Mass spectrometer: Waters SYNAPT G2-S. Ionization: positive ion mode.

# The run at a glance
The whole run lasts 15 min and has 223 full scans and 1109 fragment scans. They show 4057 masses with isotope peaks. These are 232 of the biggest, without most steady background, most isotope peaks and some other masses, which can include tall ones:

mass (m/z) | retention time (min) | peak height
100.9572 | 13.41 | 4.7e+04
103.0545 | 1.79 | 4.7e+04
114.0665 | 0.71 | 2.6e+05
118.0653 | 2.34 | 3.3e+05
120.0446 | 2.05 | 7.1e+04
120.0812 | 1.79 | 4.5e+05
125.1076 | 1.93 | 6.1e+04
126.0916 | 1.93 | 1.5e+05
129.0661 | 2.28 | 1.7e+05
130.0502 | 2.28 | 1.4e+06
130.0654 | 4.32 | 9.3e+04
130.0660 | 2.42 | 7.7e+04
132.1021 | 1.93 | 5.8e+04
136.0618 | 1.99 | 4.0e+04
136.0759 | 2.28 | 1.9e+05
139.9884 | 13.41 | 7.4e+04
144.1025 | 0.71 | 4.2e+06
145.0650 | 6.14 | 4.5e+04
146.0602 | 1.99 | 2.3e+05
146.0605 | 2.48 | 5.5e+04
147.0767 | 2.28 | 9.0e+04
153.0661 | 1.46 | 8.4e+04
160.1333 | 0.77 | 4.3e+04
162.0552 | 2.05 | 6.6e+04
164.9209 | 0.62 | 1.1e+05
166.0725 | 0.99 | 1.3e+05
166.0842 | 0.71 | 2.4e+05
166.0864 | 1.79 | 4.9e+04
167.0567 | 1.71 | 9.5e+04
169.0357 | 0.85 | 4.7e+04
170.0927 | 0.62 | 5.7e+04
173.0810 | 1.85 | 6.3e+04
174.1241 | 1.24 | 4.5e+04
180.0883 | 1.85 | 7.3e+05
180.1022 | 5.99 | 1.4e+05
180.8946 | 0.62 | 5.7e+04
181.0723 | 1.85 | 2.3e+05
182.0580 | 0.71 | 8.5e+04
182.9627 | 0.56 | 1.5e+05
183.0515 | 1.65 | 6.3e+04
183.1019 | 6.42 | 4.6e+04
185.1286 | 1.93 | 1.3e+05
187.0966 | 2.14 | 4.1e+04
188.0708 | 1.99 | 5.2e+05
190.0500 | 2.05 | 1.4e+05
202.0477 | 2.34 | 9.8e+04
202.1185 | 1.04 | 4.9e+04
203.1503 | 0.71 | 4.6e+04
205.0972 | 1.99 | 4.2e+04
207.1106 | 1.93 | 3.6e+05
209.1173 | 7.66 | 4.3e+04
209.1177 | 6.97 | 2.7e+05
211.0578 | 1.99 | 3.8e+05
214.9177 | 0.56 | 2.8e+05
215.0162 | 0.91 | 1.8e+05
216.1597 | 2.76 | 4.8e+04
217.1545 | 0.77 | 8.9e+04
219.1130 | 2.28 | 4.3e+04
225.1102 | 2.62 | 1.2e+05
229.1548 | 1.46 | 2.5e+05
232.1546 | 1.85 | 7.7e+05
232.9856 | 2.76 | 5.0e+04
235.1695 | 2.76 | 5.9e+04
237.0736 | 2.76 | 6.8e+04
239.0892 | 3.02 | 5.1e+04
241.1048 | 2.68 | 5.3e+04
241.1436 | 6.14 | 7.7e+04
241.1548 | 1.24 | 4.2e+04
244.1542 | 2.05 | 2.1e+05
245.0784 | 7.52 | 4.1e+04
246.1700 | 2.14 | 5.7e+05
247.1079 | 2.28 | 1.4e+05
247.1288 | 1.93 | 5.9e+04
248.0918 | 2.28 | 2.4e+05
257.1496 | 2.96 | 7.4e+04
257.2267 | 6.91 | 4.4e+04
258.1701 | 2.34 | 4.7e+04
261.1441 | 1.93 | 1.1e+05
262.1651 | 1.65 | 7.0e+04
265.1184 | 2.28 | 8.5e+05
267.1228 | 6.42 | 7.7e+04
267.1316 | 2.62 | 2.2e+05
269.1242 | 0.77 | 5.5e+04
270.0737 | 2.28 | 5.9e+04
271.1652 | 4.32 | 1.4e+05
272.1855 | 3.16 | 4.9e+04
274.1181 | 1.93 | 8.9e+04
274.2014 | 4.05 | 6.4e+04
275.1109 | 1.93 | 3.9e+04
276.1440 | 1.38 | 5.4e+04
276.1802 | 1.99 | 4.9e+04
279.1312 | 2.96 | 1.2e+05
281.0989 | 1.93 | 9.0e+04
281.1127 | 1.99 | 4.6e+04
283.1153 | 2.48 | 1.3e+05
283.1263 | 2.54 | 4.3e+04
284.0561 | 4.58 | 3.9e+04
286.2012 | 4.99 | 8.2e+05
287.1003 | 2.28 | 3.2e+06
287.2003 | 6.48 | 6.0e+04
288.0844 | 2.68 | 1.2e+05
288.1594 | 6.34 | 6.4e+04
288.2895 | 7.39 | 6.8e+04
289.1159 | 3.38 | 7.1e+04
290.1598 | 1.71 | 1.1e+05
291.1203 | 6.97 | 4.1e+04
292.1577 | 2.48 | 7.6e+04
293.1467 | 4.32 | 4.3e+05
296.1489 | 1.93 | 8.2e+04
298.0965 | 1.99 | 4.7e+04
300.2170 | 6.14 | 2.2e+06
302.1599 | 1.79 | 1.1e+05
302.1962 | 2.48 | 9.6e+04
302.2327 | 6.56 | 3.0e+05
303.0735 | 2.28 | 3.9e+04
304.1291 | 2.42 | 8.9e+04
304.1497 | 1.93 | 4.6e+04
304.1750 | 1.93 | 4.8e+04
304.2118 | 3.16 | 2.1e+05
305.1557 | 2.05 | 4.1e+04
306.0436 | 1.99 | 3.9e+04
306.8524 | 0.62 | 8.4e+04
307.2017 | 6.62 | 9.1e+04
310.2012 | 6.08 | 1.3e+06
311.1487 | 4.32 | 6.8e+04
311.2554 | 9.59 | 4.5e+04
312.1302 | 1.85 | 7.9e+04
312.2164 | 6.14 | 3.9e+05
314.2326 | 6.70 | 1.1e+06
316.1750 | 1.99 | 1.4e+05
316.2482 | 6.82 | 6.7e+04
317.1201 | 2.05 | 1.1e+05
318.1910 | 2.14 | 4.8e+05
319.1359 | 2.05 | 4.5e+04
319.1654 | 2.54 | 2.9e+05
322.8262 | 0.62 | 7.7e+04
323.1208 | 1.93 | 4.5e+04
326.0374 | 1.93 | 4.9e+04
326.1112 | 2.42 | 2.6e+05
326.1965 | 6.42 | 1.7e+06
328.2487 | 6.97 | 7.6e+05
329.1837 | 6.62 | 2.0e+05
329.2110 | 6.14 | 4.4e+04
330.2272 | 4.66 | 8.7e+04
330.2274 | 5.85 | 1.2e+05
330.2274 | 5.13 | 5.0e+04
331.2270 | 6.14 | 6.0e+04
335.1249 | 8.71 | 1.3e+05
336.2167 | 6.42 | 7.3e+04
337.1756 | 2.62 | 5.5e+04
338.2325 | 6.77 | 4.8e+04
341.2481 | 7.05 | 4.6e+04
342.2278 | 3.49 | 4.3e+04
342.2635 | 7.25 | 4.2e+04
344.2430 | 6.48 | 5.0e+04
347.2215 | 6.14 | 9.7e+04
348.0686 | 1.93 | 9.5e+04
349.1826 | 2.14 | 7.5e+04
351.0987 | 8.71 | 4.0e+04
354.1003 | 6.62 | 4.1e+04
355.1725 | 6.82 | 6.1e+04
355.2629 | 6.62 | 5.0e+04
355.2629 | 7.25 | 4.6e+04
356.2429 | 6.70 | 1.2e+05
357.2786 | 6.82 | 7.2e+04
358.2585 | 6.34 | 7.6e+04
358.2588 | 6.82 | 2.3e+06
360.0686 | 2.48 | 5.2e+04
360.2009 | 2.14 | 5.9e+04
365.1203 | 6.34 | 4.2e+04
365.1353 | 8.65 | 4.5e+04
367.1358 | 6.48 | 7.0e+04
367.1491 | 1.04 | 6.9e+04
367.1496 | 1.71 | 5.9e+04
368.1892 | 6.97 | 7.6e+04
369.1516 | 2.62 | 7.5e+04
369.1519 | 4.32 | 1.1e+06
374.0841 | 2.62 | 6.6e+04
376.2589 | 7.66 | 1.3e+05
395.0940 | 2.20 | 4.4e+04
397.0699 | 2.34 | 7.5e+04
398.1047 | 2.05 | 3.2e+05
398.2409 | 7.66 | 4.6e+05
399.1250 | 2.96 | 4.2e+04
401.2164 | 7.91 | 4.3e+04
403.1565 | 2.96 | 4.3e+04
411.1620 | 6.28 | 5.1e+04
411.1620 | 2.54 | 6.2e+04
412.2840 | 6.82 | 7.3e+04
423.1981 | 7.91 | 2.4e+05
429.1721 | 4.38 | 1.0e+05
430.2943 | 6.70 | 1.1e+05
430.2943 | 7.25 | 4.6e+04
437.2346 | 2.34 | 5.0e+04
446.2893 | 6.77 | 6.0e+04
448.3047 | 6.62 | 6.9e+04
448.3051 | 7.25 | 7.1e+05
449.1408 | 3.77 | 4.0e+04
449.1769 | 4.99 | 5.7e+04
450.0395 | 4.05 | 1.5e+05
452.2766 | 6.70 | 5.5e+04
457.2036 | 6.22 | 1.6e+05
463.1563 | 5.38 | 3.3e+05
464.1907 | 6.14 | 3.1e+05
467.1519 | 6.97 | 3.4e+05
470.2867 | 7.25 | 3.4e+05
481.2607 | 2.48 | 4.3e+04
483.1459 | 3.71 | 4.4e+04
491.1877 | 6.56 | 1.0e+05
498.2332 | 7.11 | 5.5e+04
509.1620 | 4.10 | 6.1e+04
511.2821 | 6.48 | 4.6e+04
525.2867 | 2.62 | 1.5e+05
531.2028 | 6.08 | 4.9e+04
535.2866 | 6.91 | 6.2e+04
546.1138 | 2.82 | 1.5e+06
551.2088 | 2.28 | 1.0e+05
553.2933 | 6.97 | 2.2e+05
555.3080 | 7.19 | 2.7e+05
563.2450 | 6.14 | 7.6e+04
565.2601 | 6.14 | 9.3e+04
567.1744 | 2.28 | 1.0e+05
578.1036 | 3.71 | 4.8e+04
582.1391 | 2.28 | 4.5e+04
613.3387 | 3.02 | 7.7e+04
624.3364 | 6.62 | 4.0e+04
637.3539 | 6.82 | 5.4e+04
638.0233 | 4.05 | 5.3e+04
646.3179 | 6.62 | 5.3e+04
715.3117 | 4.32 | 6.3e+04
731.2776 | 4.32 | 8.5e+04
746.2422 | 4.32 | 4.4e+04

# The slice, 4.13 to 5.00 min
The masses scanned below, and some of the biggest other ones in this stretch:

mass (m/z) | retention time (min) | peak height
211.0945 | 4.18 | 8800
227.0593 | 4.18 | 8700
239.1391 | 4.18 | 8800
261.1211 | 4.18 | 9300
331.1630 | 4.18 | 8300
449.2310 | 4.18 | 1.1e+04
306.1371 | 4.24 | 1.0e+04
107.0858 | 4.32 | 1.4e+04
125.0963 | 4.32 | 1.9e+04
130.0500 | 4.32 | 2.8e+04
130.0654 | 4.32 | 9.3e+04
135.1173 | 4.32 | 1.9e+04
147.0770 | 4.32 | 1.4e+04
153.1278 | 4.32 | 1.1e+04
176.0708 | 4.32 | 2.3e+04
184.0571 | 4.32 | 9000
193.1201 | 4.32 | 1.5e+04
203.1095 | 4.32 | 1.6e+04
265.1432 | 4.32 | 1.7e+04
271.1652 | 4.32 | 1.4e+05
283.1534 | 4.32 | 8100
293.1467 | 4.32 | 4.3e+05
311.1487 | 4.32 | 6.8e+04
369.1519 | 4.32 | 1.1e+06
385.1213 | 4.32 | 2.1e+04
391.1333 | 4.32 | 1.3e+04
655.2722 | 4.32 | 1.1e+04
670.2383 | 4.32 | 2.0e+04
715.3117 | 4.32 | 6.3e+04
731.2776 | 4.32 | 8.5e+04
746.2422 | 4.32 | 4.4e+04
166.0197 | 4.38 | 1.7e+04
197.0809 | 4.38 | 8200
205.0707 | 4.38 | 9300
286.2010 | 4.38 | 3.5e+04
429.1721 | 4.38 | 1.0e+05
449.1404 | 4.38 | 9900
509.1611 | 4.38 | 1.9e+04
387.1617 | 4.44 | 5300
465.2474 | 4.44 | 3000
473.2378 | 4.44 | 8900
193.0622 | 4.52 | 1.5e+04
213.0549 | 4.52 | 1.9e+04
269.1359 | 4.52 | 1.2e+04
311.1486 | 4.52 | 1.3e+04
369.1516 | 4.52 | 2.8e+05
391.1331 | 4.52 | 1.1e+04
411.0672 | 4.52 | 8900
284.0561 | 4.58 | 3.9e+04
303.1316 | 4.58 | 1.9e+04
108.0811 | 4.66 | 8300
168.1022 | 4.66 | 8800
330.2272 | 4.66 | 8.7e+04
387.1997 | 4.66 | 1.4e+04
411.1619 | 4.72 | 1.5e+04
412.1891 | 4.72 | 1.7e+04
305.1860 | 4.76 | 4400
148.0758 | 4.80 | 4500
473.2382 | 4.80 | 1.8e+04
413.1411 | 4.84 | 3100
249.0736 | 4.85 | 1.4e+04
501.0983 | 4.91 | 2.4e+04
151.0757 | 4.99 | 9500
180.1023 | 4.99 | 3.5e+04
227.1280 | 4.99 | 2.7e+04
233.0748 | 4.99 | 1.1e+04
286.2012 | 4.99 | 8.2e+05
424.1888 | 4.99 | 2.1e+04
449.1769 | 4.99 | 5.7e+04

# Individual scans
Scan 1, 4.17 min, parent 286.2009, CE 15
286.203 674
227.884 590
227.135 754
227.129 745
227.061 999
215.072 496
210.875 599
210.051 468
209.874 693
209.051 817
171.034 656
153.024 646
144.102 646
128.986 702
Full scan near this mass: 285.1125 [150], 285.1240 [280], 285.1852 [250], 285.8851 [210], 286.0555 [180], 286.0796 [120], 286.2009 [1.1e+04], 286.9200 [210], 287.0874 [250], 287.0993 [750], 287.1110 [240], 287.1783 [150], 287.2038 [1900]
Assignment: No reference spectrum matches. Formula: undetermined. Mass differences fit C3H9N to 227.129.

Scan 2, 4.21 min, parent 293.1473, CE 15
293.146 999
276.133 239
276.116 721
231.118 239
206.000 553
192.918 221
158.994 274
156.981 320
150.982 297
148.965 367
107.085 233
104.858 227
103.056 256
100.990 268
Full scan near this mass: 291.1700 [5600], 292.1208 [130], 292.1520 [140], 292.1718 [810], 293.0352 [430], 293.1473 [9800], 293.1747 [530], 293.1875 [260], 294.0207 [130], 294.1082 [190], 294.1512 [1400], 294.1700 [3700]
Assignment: Composition C13H22N2NaO4+; not identified further. Another ion of the same compound would help confirm this. Much of the strong signal is not assigned to this ion.

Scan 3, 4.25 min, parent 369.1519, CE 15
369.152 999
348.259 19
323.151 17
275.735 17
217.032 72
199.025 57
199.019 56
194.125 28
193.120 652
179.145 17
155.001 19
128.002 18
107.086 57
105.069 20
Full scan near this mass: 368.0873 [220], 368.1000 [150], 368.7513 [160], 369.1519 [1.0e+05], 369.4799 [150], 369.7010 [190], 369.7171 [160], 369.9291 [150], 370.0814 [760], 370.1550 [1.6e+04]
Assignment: Tentative composition C16H26NaO8+. Estimated probability 0.84.
Annotated peaks:
  m/z 107.086 C8H11+
  m/z 193.120 C10H18NaO2+
  m/z 199.025 C8H7O6+
  m/z 217.032 C6H10NaO7+
  m/z 369.152 precursor

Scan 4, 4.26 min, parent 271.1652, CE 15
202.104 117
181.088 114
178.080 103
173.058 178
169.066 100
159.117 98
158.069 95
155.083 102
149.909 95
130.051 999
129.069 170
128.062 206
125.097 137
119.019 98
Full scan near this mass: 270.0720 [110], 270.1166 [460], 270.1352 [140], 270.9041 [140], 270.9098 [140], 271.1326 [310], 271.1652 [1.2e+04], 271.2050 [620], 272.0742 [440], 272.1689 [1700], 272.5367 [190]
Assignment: C13H23N2O4+; most likely C13H22N2O4 as [M+H]+. No structure assigned. A better scan would help confirm this. Estimated probability 0.80.
Annotated peaks:
  m/z 125.097 C8H13O+
  m/z 129.069 C10H9+
  m/z 130.051 C5H8NO3+
  m/z 155.083 C7H11N2O2+
  m/z 159.117 C12H15+

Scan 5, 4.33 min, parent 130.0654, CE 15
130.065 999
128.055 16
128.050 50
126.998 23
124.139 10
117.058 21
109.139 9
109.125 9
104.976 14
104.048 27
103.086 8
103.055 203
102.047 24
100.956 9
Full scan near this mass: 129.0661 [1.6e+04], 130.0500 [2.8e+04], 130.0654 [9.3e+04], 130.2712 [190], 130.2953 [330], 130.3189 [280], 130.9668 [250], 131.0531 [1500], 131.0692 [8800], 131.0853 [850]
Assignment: C9H8N+; most likely C9H7N as [M+H]+. No structure assigned. Estimated probability 0.89.
Annotated peaks:
  m/z 103.055 C8H7+ (HCN lost)
  m/z 104.048 C7H6N+ (C2H2 lost)
  m/z 130.065 precursor
Ranked candidates for C9H7N [M+H]+:
  Isoquinoline, c1ccc2cnccc2c1, p=0.15
  Quinoline, c1ccc2ncccc2c1, p=0.05
  3-[(1E)-1-Buten-3-yn-1-yl] pyridine, C#CC=Cc1cccnc1, p=0.05
  none of these, p=0.75

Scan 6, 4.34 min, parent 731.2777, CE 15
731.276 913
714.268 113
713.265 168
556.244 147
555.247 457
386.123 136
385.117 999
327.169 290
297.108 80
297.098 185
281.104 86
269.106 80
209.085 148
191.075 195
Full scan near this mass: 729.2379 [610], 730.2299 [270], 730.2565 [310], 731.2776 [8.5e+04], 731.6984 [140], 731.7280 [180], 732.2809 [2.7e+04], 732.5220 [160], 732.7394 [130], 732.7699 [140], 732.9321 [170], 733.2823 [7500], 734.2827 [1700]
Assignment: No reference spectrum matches. Formula: undetermined. Mass differences fit H2O to 713.265, C6H8O6 to 555.247.

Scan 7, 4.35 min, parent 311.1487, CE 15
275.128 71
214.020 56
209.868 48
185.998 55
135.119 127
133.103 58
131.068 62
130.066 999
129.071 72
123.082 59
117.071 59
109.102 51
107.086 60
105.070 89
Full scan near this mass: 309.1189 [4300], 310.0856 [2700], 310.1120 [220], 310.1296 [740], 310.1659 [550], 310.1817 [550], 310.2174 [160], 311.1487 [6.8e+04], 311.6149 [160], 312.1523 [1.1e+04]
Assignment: Composition C16H23O6+; not identified further. A better scan would help confirm this. Much of the strong signal is not assigned to this ion.

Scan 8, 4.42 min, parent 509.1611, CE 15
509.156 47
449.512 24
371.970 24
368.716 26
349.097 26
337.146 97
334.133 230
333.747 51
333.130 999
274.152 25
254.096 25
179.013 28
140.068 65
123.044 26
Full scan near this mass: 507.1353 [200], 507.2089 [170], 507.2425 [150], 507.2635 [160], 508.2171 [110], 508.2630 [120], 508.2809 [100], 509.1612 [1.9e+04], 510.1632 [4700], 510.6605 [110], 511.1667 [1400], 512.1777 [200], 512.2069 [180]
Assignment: Tentative composition C22H30NaO12+. Estimated probability 0.67.
Annotated peaks:
  m/z 333.130 C16H22NaO6+

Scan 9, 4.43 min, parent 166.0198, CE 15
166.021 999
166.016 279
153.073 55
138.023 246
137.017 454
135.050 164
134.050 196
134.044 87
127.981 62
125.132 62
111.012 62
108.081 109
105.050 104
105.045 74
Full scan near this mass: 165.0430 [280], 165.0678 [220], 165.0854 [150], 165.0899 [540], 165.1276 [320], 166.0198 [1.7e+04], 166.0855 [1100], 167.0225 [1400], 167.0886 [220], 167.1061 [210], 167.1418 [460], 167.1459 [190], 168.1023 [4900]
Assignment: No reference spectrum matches. Formula: undetermined.

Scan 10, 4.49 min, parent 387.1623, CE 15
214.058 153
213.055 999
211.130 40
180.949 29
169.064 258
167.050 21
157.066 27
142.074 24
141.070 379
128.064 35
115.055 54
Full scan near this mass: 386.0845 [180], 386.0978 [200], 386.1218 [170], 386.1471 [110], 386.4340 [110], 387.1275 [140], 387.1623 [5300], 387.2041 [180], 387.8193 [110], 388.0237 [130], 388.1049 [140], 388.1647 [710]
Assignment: Tentative composition C16H28NaO9+. Another ion of the same compound would help confirm this. Much of the strong signal is not assigned to this ion.

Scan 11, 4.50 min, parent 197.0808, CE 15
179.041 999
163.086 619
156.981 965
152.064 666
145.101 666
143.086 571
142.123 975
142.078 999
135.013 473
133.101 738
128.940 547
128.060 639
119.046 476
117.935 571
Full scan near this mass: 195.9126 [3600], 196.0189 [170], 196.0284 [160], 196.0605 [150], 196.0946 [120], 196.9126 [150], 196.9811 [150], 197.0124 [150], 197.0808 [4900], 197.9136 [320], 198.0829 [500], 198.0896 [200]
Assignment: Composition C10H13O4+; not identified further. A better scan would help confirm this. Much of the strong signal is not assigned to this ion.

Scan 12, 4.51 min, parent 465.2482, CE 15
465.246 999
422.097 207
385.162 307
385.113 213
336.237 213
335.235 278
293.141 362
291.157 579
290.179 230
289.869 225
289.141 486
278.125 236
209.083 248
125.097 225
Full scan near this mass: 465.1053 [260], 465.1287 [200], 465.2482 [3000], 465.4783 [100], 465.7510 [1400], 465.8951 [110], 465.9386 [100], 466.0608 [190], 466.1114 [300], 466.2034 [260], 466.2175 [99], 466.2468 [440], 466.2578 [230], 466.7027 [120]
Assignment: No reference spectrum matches. Formula: undetermined. Fragments with one fitting formula: 125.097 C8H13O+. The spectrum may be mixed.

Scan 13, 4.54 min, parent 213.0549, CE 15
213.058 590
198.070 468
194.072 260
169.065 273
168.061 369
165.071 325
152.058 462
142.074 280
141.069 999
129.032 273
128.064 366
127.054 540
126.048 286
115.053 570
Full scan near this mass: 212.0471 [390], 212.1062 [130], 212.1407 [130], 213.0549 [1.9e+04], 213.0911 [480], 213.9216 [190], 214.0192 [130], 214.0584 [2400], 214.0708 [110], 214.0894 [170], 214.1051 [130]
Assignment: Tentative composition C13H9O3+.

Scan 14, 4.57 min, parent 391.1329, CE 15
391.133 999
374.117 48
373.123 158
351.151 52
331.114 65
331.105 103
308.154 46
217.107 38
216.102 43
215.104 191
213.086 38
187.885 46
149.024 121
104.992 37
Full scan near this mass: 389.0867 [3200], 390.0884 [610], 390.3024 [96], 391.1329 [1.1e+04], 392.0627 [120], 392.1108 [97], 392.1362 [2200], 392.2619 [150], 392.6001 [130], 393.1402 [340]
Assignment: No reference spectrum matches. Formula: undetermined. Mass differences fit H2O to 373.123, C2H4O2 to 331.114.

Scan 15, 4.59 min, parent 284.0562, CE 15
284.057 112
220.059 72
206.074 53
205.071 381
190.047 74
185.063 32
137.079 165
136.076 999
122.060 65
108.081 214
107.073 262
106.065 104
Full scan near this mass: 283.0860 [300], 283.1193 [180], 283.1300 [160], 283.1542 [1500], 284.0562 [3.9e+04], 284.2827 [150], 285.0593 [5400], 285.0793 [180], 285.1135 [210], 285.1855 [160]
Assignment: C10H13F3NO3S+; most likely C10H12F3NO3S as [M+H]+. No structure assigned. Estimated probability 0.95.
Annotated peaks:
  m/z 106.065 C7H8N+
  m/z 190.047 C8H7F3NO+ (C2H6O2S lost)
  m/z 284.057 precursor
Ranked candidates for C10H12F3NO3S [M+H]+:
  Cc1c(OCC(F)(F)F)ccnc1CS(C)(=O)=O, p=0.44
  Cc1c(OCC(F)(F)F)ccnc1CS(=O)CO, p=0.08
  none of these, p=0.48

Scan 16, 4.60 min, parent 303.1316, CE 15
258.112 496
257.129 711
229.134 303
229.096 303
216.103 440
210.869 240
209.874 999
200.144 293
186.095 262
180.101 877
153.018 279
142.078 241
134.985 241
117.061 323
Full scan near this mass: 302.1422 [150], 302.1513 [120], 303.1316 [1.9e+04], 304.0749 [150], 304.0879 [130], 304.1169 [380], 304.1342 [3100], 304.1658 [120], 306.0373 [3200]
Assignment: C14H20N2NaO4+; most likely C14H20N2O4 as [M+Na]+. No structure assigned. Another ion of the same compound would help confirm this. Estimated probability 0.70.
Annotated peaks:
  m/z 153.018 C7H5O4+
  m/z 216.103 C13H14NO2+
  m/z 229.134 C14H17N2O+
  m/z 257.129 C13H18N2NaO2+ (CH2O2 lost)
  m/z 258.112 C13H17NNaO3+ (CH3NO lost)

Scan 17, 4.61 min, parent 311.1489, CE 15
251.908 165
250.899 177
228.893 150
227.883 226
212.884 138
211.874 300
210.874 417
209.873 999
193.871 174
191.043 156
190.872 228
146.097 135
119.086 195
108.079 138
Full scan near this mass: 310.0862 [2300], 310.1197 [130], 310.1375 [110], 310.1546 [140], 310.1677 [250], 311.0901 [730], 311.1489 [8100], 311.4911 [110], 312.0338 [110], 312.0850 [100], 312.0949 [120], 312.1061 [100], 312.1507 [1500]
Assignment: Tentative composition C16H23O6+. A better scan would help confirm this. Much of the strong signal is not assigned to this ion.

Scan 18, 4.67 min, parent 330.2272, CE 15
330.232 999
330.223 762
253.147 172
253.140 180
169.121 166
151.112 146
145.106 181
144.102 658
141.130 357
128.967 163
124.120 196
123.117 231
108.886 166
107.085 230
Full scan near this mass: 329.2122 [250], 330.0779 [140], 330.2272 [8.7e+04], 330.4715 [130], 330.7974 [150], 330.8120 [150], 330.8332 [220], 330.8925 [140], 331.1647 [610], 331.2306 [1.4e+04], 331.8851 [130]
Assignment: Tentative composition C17H32NO5+.

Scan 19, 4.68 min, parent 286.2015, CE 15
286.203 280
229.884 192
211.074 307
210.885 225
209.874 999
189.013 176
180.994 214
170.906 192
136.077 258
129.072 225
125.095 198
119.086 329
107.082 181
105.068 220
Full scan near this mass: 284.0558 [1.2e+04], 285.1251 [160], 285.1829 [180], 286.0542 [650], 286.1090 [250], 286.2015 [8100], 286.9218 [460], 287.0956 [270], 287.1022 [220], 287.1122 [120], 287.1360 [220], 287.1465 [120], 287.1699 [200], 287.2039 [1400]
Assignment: Composition C15H28NO4+; not identified further. A better scan would help confirm this. Much of the strong signal is not assigned to this ion.

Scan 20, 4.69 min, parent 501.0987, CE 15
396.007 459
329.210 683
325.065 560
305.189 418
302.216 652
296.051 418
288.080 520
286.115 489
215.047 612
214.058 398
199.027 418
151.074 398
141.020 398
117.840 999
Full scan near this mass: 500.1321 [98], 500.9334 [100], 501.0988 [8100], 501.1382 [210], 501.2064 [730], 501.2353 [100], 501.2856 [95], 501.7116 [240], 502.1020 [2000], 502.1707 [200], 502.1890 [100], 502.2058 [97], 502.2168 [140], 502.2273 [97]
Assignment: Tentative composition C22H22NaO12+. A better scan would help confirm this. Much of the strong signal is not assigned to this ion.

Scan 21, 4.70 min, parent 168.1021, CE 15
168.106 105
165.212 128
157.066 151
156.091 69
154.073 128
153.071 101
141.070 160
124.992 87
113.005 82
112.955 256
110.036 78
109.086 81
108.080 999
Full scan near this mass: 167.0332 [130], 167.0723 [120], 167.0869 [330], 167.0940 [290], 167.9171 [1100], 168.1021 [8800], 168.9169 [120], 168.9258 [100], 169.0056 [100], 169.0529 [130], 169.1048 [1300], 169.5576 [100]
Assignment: Tentative composition C9H14NO2+. Estimated probability 0.83.
Annotated peaks:
  m/z 108.080 C7H10N+ (C2H4O2 lost)

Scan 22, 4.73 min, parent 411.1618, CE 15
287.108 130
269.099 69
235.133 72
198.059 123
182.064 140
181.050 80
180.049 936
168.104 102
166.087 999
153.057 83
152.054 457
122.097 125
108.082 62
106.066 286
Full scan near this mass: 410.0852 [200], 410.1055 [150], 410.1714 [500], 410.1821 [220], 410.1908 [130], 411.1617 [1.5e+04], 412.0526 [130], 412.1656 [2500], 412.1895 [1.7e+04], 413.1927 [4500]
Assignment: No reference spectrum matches. Formula: undetermined. Fragments with one fitting formula: 122.097 C8H12N+, 108.082 C7H10N+, 106.066 C7H8N+.

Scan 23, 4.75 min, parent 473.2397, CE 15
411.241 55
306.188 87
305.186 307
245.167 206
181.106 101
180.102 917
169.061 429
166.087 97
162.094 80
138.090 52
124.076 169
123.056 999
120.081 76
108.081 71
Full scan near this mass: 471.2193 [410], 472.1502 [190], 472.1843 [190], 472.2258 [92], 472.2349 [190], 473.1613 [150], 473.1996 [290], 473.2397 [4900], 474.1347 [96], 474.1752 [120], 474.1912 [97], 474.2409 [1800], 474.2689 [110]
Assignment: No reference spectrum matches. Formula: undetermined. Fragments with one fitting formula: 120.081 C8H10N+, 108.081 C7H10N+.

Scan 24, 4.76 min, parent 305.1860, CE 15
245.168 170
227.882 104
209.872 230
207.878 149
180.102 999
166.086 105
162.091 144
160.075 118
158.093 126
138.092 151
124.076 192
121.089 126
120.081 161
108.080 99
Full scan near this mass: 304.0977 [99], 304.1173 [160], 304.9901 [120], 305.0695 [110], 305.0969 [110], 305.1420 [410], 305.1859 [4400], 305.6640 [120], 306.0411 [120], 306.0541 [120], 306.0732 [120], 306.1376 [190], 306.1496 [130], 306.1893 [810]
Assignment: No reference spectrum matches. Candidate ion formulas, none certain: C17H25N2O3+ 0.39. Fragments with one fitting formula: 120.081 C8H10N+. Often a marker: 120.081 (phenylalanine immonium); isomers are possible.

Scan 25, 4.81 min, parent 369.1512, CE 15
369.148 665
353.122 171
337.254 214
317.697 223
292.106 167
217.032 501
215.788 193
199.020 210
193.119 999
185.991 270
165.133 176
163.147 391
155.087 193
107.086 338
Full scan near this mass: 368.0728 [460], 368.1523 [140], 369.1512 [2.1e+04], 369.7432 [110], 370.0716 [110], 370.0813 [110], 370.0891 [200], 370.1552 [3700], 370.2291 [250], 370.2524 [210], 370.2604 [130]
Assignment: Tentative composition C16H26NaO8+.

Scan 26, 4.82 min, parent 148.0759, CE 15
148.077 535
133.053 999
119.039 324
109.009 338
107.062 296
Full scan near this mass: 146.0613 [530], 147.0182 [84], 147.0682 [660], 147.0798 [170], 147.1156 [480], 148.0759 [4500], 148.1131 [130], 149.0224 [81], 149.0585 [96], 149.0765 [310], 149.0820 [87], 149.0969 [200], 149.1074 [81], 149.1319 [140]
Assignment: Tentative composition C9H10NO+. Estimated probability 0.52.
Ranked candidates for C9H9NO [M+H]+:
  CC1C=C(O)c2ccncc21, p=0.10
  none of these, p=0.90

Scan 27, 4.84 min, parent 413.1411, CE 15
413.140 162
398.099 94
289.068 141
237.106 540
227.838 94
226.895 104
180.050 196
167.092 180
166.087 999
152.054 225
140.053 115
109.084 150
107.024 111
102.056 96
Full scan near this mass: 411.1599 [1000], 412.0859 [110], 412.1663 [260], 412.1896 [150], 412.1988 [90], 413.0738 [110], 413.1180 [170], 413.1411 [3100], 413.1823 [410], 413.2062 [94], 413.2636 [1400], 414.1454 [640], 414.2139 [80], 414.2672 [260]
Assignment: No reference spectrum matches. Formula: undetermined. Fragments with one fitting formula: 102.056 C4H8NO2+. The spectrum may be mixed.

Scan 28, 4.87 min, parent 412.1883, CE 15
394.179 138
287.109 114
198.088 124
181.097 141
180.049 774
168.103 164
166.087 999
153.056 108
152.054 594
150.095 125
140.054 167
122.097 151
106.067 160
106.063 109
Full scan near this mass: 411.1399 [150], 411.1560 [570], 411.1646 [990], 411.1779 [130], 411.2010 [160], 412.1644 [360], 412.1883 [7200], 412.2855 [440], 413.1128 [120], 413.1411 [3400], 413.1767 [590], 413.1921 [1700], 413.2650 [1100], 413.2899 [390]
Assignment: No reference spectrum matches. Candidate ion formulas, none certain: C19H30N3O5S+ 0.22. Mass differences fit H2O to 394.179. Fragments with one fitting formula: 122.097 C8H12N+.

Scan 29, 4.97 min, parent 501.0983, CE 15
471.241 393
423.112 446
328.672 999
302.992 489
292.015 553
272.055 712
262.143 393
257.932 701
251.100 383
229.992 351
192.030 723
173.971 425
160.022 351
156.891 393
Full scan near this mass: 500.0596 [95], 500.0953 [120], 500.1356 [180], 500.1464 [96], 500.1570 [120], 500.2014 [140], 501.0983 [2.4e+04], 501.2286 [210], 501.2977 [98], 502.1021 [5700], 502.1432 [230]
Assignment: Composition C22H22NaO12+; not identified further. A better scan would help confirm this. Much of the strong signal is not assigned to this ion.

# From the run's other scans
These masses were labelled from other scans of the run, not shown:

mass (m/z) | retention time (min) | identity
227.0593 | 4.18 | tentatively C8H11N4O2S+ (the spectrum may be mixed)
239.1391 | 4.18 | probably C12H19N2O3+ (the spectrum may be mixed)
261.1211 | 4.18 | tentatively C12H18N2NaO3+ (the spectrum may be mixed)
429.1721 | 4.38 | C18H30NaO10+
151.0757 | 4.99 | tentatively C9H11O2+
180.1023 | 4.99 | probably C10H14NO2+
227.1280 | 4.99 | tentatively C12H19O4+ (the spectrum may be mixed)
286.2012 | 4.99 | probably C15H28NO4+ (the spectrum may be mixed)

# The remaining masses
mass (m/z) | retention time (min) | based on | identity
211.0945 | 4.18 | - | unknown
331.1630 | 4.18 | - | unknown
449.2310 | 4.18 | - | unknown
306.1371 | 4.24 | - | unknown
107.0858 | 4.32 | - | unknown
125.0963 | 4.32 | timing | probably an in-source fragment of the molecule that gives 271.1652 (C13H22N2O4)
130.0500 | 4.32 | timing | probably an in-source fragment of the molecule that gives 271.1652 (C13H22N2O4)
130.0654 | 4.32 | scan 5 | probably C9H7N [M+H]+
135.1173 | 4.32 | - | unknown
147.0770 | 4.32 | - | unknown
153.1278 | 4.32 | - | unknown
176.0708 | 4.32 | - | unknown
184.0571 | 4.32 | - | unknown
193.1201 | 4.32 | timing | probably an in-source fragment of the molecule that gives 369.1519 (tentatively C16H26O8)
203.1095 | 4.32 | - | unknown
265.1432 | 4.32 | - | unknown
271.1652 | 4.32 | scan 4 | probably C13H22N2O4 [M+H]+
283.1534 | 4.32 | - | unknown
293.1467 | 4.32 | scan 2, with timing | probably [M+Na]+ of the molecule that gives 271.1652 (C13H22N2O4)
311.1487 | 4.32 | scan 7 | probably C16H23O6+ (the spectrum may be mixed)
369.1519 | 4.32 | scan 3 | tentatively C16H26NaO8+, which with 391.1333, 715.3117 and 193.1201 fits [M+Na]+ of C16H26O8
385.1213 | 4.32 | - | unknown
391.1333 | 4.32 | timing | probably [M+2Na-H]+ of the molecule that gives 369.1519 (tentatively C16H26O8)
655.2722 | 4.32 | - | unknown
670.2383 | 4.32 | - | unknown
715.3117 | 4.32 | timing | probably [2M+Na]+ of the molecule that gives 369.1519 (tentatively C16H26O8)
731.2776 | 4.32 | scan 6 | unknown
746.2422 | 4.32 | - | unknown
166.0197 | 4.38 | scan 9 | unknown
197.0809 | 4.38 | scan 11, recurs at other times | probably C10H13O4+ (the spectrum may be mixed) (perhaps background, or a peak's tail)
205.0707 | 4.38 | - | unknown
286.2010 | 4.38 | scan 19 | probably C15H28NO4+ (the spectrum may be mixed)
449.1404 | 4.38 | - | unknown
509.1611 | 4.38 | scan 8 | tentatively C22H30NaO12+
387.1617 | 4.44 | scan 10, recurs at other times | tentatively C16H28NaO9+ (the spectrum may be mixed) (perhaps background, or a peak's tail)
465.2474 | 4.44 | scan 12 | unknown
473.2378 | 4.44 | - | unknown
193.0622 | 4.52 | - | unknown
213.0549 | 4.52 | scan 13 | tentatively C13H9O3+
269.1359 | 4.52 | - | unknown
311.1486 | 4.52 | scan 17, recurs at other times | tentatively C16H23O6+ (the spectrum may be mixed) (perhaps background, or a peak's tail)
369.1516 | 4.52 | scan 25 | tentatively C16H26NaO8+
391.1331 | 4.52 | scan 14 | unknown
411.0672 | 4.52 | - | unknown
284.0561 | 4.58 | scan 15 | probably C10H12F3NO3S [M+H]+
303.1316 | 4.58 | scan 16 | probably C14H20N2O4 [M+Na]+
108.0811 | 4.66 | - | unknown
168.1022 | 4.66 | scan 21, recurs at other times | tentatively C9H14NO2+ (perhaps background, or a peak's tail)
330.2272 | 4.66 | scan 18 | tentatively C17H32NO5+
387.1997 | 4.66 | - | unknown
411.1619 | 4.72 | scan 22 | unknown
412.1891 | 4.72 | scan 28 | unknown
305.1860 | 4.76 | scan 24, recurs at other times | unknown (perhaps background, or a peak's tail)
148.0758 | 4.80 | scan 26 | tentatively C9H10NO+
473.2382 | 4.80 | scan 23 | unknown
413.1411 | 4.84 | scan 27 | unknown
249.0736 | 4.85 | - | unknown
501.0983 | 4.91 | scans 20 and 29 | tentatively C22H22NaO12+ (the spectrum may be mixed)
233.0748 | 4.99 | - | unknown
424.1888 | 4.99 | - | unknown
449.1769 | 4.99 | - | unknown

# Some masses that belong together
- At 4.32 min, 4 masses probably come from one molecule, C13H22N2O4: 271.1652 [M+H]+, 293.1467 [M+Na]+, 125.0963 fragment and 130.0500 fragment.
- At 4.32 min, 4 masses probably come from one molecule, C16H26O8: 369.1519 [M+Na]+, 391.1333 [M+2Na-H]+, 715.3117 [2M+Na]+ and 193.1201 fragment.